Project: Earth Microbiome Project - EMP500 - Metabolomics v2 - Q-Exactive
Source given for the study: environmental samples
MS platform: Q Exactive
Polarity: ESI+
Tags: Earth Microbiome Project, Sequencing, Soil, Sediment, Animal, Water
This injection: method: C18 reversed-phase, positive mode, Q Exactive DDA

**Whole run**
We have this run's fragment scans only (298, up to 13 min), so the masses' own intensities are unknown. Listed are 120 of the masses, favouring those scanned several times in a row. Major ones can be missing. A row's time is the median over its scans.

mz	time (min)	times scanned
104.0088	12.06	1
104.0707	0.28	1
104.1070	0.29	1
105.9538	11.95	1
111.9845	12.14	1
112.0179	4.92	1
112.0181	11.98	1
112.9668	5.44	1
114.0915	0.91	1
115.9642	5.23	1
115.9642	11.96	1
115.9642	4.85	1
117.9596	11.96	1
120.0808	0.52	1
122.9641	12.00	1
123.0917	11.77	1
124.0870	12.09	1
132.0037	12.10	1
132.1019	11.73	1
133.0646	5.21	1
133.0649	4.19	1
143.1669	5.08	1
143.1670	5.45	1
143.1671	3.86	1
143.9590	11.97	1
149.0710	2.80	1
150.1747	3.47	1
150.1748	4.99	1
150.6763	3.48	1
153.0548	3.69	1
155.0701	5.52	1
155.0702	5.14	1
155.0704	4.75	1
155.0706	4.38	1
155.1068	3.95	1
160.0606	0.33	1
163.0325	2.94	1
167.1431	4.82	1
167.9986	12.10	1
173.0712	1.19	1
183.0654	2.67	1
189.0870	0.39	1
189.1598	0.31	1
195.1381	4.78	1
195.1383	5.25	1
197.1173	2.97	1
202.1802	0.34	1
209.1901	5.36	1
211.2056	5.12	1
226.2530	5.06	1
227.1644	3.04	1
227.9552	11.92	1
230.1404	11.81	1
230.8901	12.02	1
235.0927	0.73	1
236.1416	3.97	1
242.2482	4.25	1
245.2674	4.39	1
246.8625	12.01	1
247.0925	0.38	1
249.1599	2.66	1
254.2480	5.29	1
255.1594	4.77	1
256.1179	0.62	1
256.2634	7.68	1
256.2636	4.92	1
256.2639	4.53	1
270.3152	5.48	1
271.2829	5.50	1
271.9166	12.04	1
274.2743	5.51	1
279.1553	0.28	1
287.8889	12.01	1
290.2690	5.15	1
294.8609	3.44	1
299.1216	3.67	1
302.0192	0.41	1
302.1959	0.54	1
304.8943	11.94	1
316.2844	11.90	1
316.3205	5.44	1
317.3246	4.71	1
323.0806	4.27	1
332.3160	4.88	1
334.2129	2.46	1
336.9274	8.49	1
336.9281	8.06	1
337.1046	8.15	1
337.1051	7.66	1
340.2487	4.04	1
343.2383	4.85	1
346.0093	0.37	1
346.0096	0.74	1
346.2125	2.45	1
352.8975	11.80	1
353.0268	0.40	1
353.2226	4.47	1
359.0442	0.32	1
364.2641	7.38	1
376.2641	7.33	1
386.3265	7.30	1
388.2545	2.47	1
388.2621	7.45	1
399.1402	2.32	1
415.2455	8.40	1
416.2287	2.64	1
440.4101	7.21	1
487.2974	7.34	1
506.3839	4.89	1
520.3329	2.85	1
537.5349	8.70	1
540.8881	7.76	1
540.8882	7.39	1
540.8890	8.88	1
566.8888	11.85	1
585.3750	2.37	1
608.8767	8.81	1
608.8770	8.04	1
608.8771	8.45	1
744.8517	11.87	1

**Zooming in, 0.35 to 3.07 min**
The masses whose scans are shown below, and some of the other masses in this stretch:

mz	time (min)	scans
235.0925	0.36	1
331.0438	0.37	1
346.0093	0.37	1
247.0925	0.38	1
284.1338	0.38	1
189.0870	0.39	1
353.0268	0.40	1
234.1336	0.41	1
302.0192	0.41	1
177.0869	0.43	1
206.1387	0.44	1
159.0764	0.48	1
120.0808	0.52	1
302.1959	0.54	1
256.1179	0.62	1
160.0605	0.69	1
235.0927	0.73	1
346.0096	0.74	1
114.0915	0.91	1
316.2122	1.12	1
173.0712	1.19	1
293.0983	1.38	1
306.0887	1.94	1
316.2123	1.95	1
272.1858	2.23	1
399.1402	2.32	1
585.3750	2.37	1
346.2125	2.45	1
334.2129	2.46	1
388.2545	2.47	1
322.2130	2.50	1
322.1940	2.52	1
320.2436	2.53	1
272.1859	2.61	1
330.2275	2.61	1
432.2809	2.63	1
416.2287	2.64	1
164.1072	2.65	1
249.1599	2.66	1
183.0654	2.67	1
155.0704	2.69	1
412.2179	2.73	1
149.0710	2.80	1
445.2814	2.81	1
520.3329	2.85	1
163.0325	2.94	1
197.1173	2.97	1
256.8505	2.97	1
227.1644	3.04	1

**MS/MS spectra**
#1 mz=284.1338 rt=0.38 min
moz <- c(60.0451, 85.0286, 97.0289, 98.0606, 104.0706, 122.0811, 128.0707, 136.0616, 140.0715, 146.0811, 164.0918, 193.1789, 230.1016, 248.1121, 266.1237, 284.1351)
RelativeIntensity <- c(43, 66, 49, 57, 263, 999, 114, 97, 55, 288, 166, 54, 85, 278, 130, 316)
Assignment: Level 4: C10H21NO8 | [M+H]+.
Annotated peaks: 60.0451 C2H6NO+ | 85.0286 C4H5O2+ | 97.0289 C5H5O2+ | 98.0606 C5H8NO+ | 104.0706 C4H10NO2+ | 122.0811 C4H12NO3+ | 128.0707 C6H10NO2+ | 140.0715 C7H10NO2+ | 146.0811 C6H12NO3+ | 164.0918 C6H14NO4+ | 230.1016 C10H16NO5+ loss of 3 H2O | 248.1121 C10H18NO6+ loss of 2 H2O | 266.1237 C10H20NO7+ loss of H2O | 284.1351 C10H22NO8+ precursor

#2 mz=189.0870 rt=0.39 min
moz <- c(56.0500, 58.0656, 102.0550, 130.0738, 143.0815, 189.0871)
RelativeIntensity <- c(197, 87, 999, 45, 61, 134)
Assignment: Composition C7H13N2O4+; not identified further. Class: Carboxylic acids and derivatives. May be an in-source fragment.
Annotated peaks: 56.0500 C3H6N+ | 58.0656 C3H8N+ | 102.0550 C4H8NO2+ loss of C3H5NO2 | 143.0815 C6H11N2O2+ loss of CH2O2 | 189.0871 C7H13N2O4+ precursor

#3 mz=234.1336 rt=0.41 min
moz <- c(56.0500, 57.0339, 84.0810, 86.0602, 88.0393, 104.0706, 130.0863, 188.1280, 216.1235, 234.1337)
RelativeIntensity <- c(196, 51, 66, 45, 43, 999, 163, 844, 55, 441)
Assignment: C10H20NO5+; most likely C10H19NO5 as [M+H]+. No structure assigned. Class: Carboxylic acids and derivatives.
Candidates for C10H19NO5 [M+H]+, with the chance of each: 0.48 CC(C)CC(NC(C(=O)O)C(C)O)C(=O)O | 0.52 none of these
Annotated peaks: 56.0500 C3H6N+ | 57.0339 C3H5O+ | 84.0810 C5H10N+ | 86.0602 C4H8NO+ | 88.0393 C3H6NO2+ | 104.0706 C4H10NO2+ | 130.0863 C6H12NO2+ | 188.1280 C9H18NO3+ loss of CH2O2 | 216.1235 C10H18NO4+ loss of H2O | 234.1337 C10H20NO5+ precursor

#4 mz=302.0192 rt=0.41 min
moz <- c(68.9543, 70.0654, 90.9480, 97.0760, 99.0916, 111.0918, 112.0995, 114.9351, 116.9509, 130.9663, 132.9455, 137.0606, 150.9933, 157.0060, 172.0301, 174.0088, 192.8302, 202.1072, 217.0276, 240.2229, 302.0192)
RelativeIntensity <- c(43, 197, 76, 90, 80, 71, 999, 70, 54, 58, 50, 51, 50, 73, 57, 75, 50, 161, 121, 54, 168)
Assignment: Low-mass fragments fit 99.0916 C5H11N2+, 97.0760 C5H9N2+, 70.0654 C4H8N+. Often a marker: 70.0654 (proline immonium); isomers are possible. Formula: undetermined. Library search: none.

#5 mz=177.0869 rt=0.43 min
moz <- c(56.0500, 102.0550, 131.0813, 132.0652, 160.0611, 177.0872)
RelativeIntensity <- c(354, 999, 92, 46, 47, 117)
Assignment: Likely Ethylenediaminediacetic acid, O=C(O)CNCCNCC(=O)O (C6H12N2O4, [M+H]+). Class: Carboxylic acids and derivatives.
Candidates for C6H12N2O4 [M+H]+, with the chance of each: 0.72 Ethylenediaminediacetic acid, O=C(O)CNCCNCC(=O)O | 0.11 2-[2-aminoethyl(carboxymethyl)amino]acetic acid, NCCN(CC(=O)O)CC(=O)O | 0.17 none of these
Annotated peaks: 56.0500 C3H6N+ | 102.0550 C4H8NO2+ loss of C2H5NO2 | 131.0813 C5H11N2O2+ loss of CH2O2 | 132.0652 C5H10NO3+ loss of CH3NO | 160.0611 C6H10NO4+ loss of NH3 | 177.0872 C6H13N2O4+ precursor

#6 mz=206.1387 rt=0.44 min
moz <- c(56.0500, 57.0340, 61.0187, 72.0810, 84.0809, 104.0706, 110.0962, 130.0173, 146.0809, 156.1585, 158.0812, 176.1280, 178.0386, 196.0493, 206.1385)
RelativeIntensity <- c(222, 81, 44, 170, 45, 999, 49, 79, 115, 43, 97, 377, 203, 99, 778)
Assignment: Composition C9H20NO4+; not identified further.
Annotated peaks: 56.0500 C3H6N+ | 57.0340 C3H5O+ | 72.0810 C4H10N+ | 84.0809 C5H10N+ | 104.0706 C4H10NO2+ | 110.0962 C7H12N+ | 146.0809 C6H12NO3+ loss of C3H8O | 158.0812 C7H12NO3+ | 176.1280 C8H18NO3+ loss of CH2O | 206.1385 C9H20NO4+ precursor

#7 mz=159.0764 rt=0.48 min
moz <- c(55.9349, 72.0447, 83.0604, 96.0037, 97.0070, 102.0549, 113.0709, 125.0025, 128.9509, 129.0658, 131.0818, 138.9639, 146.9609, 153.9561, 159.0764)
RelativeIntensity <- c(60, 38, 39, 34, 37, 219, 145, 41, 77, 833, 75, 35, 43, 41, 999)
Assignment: Composition C6H11N2O3+; not identified further.
Annotated peaks: 72.0447 C3H6NO+ loss of C3H5NO2 | 83.0604 C4H7N2+ loss of C2H4O3 | 102.0549 C4H8NO2+ loss of C2H3NO | 113.0709 C5H9N2O+ loss of CH2O2 | 129.0658 C5H9N2O2+ loss of CH2O | 131.0818 C5H11N2O2+ loss of CO | 159.0764 C6H11N2O3+ precursor

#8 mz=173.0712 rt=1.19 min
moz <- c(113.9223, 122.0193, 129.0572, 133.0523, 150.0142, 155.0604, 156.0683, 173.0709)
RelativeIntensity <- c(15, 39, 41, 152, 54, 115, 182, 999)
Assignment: C10H9N2O+; most likely C10H8N2O as [M+H]+. No structure assigned.
Candidates for C10H8N2O [M+H]+, with the chance of each: 0.18 4-quinolylaldoxime, ON=Cc1ccnc2ccccc12 | 0.18 1-oxido-2-phenylpyrazin-1-ium, [O-][n+]1ccncc1-c1ccccc1 | 0.03 1-oxido-3-phenylpyrazin-1-ium, [O-][n+]1ccnc(-c2ccccc2)c1 | 0.61 none of these
Annotated peaks: 129.0572 C9H7N+• | 133.0523 C8H7NO+• | 155.0604 C10H7N2+ loss of H2O | 156.0683 C10H8N2+• | 173.0709 C10H9N2O+ precursor

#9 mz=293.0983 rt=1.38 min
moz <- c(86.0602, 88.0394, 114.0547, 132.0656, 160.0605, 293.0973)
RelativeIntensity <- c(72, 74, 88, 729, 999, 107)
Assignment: [M+H]+, C10H16N2O8, O=C(O)CN(CCN(CC(=O)O)CC(=O)O)CC(=O)O, EDTA [level 2]. (Organic acids and derivatives / Carboxylic acids and derivatives).
Annotated peaks: 86.0602 C4H8NO+ | 88.0394 C3H6NO2+ | 114.0547 C5H8NO2+ | 132.0656 C5H10NO3+ | 160.0605 C6H10NO4+ | 293.0973 C10H17N2O8+ precursor

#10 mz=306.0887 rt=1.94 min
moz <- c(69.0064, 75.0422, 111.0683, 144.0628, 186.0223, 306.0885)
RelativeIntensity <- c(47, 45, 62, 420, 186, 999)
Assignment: Composition C12H17N3NaO3S+; not identified further.
Candidates for C12H17N3O3S [M+Na]+, with the chance of each: 0.27 Cariporide, CC(C)c1ccc(C(=O)NC(=N)N)cc1S(C)(=O)=O | 0.73 none of these
Annotated peaks: 144.0628 C4H11NNaO3+ | 186.0223 C7H8NO3S+ | 306.0885 C12H17N3NaO3S+ precursor

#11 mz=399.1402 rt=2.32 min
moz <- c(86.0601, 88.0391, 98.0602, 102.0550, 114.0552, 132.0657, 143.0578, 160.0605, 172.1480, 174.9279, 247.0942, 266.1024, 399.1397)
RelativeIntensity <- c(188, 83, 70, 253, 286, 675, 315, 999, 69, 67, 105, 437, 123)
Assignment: C17H23N2O9+; most likely C17H22N2O9 as [M+H]+. No structure assigned. Class: Carboxylic acids and derivatives.
Candidates for C17H22N2O9 [M+H]+, with the chance of each: 0.14 COc1ccc(OC(=O)CN(CCN(CC(=O)O)CC(=O)O)CC(=O)O)cc1 (in silico) | 0.09 O=C(O)CN(CCN(CC(=O)O)C(Cc1ccc(O)cc1)C(=O)O)CC(=O)O | 0.77 none of these
Annotated peaks: 86.0601 C4H8NO+ | 88.0391 C3H6NO2+ | 98.0602 C5H8NO+ | 102.0550 C4H8NO2+ | 114.0552 C5H8NO2+ | 132.0657 C5H10NO3+ | 160.0605 C6H10NO4+ | 266.1024 C13H16NO5+ | 399.1397 C17H23N2O9+ precursor

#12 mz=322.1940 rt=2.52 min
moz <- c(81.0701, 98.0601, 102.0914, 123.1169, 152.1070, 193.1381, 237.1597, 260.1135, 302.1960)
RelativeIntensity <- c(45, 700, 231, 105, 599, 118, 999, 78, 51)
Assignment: Low-mass fragments fit 152.1070 C9H14NO+, 123.1169 C9H15+, 102.0914 C5H12NO+, 98.0601 C5H8NO+. Formula: undetermined. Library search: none.

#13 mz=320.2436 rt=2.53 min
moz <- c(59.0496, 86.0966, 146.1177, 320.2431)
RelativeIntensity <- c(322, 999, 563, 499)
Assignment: Ion formula probably C16H34NO5+. This ion alone may not settle the call.
Annotated peaks: 59.0496 C3H7O+ | 86.0966 C5H12N+ | 146.1177 C7H16NO2+ | 320.2431 C16H34NO5+ precursor

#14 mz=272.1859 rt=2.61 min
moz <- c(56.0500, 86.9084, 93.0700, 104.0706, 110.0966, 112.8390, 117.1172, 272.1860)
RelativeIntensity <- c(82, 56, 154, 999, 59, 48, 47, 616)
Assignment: C14H26NO4+; most likely C14H25NO4 as [M+H]+. No structure assigned.
Annotated peaks: 56.0500 C3H6N+ | 93.0700 C7H9+ | 104.0706 C4H10NO2+ | 110.0966 C7H12N+ | 272.1860 C14H26NO4+ precursor

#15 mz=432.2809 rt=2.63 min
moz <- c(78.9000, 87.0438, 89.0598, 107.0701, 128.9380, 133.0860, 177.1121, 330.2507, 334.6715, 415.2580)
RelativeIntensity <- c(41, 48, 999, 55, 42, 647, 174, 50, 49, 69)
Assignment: Likely Nonaethylene glycol, OCCOCCOCCOCCOCCOCCOCCOCCOCCO (C18H38O10, [M+NH4]+). Class: Organooxygen compounds.
Candidates for C18H38O10 [M+NH4]+, with the chance of each: 0.87 Nonaethylene glycol, OCCOCCOCCOCCOCCOCCOCCOCCOCCO | 0.13 none of these
Annotated peaks: 87.0438 C4H7O2+ | 89.0598 C4H9O2+ | 107.0701 C4H11O3+ | 133.0860 C6H13O3+ | 177.1121 C8H17O4+

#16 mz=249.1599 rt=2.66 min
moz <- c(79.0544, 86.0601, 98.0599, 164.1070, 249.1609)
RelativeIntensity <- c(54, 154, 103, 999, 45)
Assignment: C14H21N2O2+; most likely C14H20N2O2 as [M+H]+. No structure assigned.
Annotated peaks: 79.0544 C6H7+ | 86.0601 C4H8NO+ | 98.0599 C5H8NO+ | 164.1070 C10H14NO+ loss of C4H7NO | 249.1609 C14H21N2O2+ precursor

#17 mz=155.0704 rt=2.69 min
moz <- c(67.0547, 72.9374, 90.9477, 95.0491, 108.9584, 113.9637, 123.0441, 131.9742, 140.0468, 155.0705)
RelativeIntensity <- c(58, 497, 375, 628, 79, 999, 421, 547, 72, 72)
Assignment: Composition C8H11O3+; not identified further. May be an in-source fragment. Some main peaks are unassigned, so the spectrum may be mixed.

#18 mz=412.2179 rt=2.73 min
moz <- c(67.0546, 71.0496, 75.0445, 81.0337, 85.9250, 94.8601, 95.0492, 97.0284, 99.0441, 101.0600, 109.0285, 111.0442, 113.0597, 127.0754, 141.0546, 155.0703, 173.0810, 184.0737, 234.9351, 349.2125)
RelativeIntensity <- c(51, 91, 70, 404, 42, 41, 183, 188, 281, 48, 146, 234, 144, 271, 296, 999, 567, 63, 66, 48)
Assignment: C17H34NO10+; most likely C17H30O10 as [M+NH4]+. No structure assigned.
Annotated peaks: 67.0546 C5H7+ | 71.0496 C4H7O+ | 75.0445 C3H7O2+ | 81.0337 C5H5O+ | 95.0492 C6H7O+ | 97.0284 C5H5O2+ | 99.0441 C5H7O2+ | 101.0600 C5H9O2+ | 109.0285 C6H5O2+ | 111.0442 C6H7O2+ | 113.0597 C6H9O2+ | 127.0754 C7H11O2+ | 141.0546 C7H9O3+ | 155.0703 C8H11O3+ | 173.0810 C8H13O4+

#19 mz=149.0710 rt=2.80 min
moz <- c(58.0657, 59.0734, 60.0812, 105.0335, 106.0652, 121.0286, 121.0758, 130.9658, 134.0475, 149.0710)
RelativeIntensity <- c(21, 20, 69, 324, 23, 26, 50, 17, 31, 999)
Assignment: C8H9N2O+; most likely C8H8N2O as [M+H]+. No structure assigned.
Candidates for C8H8N2O [M+H]+, with the chance of each: 0.28 5-methyl-1,3-dihydrobenzimidazol-2-one, Cc1ccc2[nH]c(=O)[nH]c2c1 | 0.05 4-methyl-1,3-dihydrobenzimidazol-2-one, Cc1cccc2[nH]c(=O)[nH]c12 | 0.67 none of these
Annotated peaks: 105.0335 C7H5O+ loss of CH4N2 | 106.0652 C7H8N+ loss of HNCO | 121.0758 C7H9N2+ loss of CO | 149.0710 C8H9N2O+ precursor

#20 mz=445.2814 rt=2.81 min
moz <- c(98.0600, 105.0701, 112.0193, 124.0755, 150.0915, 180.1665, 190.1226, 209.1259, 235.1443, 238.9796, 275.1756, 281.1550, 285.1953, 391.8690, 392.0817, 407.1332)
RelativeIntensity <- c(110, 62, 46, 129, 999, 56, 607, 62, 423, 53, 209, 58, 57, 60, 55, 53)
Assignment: Candidate ion formulas, none certain: C24H37N4O4+, score 0.51. If right, neutral C24H36N4O4, [M+H]+. If C24H37N4O4+: fragment formulas: 285.1953 C18H25N2O+, 275.1756 C16H23N2O2+, 235.1443 C13H19N2O2+, 190.1226 C12H16NO+, 150.0915 C9H12NO+, 124.0755 C7H10NO+, 105.0701 C8H9+, 98.0600 C5H8NO+. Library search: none.

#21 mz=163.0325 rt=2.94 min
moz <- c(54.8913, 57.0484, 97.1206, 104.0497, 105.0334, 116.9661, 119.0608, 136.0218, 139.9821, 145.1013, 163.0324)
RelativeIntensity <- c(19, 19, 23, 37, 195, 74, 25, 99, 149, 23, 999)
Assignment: Mass differences fit HCN to 136.0218. Low-mass fragments fit 104.0497 C7H6N+. Formula: undetermined. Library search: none.

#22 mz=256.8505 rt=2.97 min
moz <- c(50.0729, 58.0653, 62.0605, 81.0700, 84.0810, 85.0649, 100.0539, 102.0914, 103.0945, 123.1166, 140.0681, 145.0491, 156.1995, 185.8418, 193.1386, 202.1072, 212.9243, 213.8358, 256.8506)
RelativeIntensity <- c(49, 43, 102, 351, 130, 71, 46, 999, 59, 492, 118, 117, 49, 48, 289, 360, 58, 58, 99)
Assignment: Formula: undetermined. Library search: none.

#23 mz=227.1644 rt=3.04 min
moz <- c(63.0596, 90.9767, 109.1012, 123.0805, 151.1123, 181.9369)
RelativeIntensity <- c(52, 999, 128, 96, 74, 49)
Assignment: Composition C13H23O3+; not identified further. A better scan would help confirm this. Some main peaks are unassigned, so the spectrum may be mixed.

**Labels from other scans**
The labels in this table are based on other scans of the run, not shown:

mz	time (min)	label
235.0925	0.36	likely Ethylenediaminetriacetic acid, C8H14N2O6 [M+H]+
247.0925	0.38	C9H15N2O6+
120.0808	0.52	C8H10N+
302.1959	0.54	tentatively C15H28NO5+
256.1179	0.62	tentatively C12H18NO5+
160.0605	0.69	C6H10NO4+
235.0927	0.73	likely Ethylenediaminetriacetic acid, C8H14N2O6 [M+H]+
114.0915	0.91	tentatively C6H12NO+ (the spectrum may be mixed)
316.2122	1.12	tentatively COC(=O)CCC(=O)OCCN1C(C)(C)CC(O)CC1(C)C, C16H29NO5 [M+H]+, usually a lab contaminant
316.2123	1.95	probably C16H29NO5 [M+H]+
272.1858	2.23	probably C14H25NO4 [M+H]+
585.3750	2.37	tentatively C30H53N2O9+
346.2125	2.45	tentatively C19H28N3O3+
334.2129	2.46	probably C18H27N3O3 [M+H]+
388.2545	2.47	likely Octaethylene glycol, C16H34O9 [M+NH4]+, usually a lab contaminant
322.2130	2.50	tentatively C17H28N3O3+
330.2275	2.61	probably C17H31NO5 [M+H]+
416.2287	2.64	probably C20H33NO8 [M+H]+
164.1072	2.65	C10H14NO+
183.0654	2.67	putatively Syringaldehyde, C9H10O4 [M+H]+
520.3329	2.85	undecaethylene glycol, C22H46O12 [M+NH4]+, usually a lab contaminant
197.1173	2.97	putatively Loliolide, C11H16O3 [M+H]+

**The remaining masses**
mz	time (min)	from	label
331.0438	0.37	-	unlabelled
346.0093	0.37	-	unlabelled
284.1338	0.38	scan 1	probably C10H21NO8 [M+H]+
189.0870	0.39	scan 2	C7H13N2O4+
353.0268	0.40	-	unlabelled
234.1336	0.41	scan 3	probably C10H19NO5 [M+H]+
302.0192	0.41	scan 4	unlabelled
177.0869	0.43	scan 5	likely Ethylenediaminediacetic acid, C6H12N2O4 [M+H]+
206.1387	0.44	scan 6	C9H20NO4+
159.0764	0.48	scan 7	C6H11N2O3+
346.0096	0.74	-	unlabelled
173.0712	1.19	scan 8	probably C10H8N2O [M+H]+
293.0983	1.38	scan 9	putatively EDTA, C10H16N2O8 [M+H]+, usually a lab contaminant
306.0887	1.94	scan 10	C12H17N3NaO3S+
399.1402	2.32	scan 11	probably C17H22N2O9 [M+H]+
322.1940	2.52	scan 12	unlabelled
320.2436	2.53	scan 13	tentatively C16H34NO5+
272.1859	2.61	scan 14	probably C14H25NO4 [M+H]+
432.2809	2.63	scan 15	likely Nonaethylene glycol, C18H38O10 [M+NH4]+, usually a lab contaminant
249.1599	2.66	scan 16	probably C14H20N2O2 [M+H]+
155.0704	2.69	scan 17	probably C8H11O3+ (the spectrum may be mixed)
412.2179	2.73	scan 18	probably C17H30O10 [M+NH4]+
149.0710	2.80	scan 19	probably C8H8N2O [M+H]+
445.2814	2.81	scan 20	unlabelled
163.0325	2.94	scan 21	unlabelled
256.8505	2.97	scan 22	unlabelled
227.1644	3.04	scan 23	probably C13H23O3+ (the spectrum may be mixed)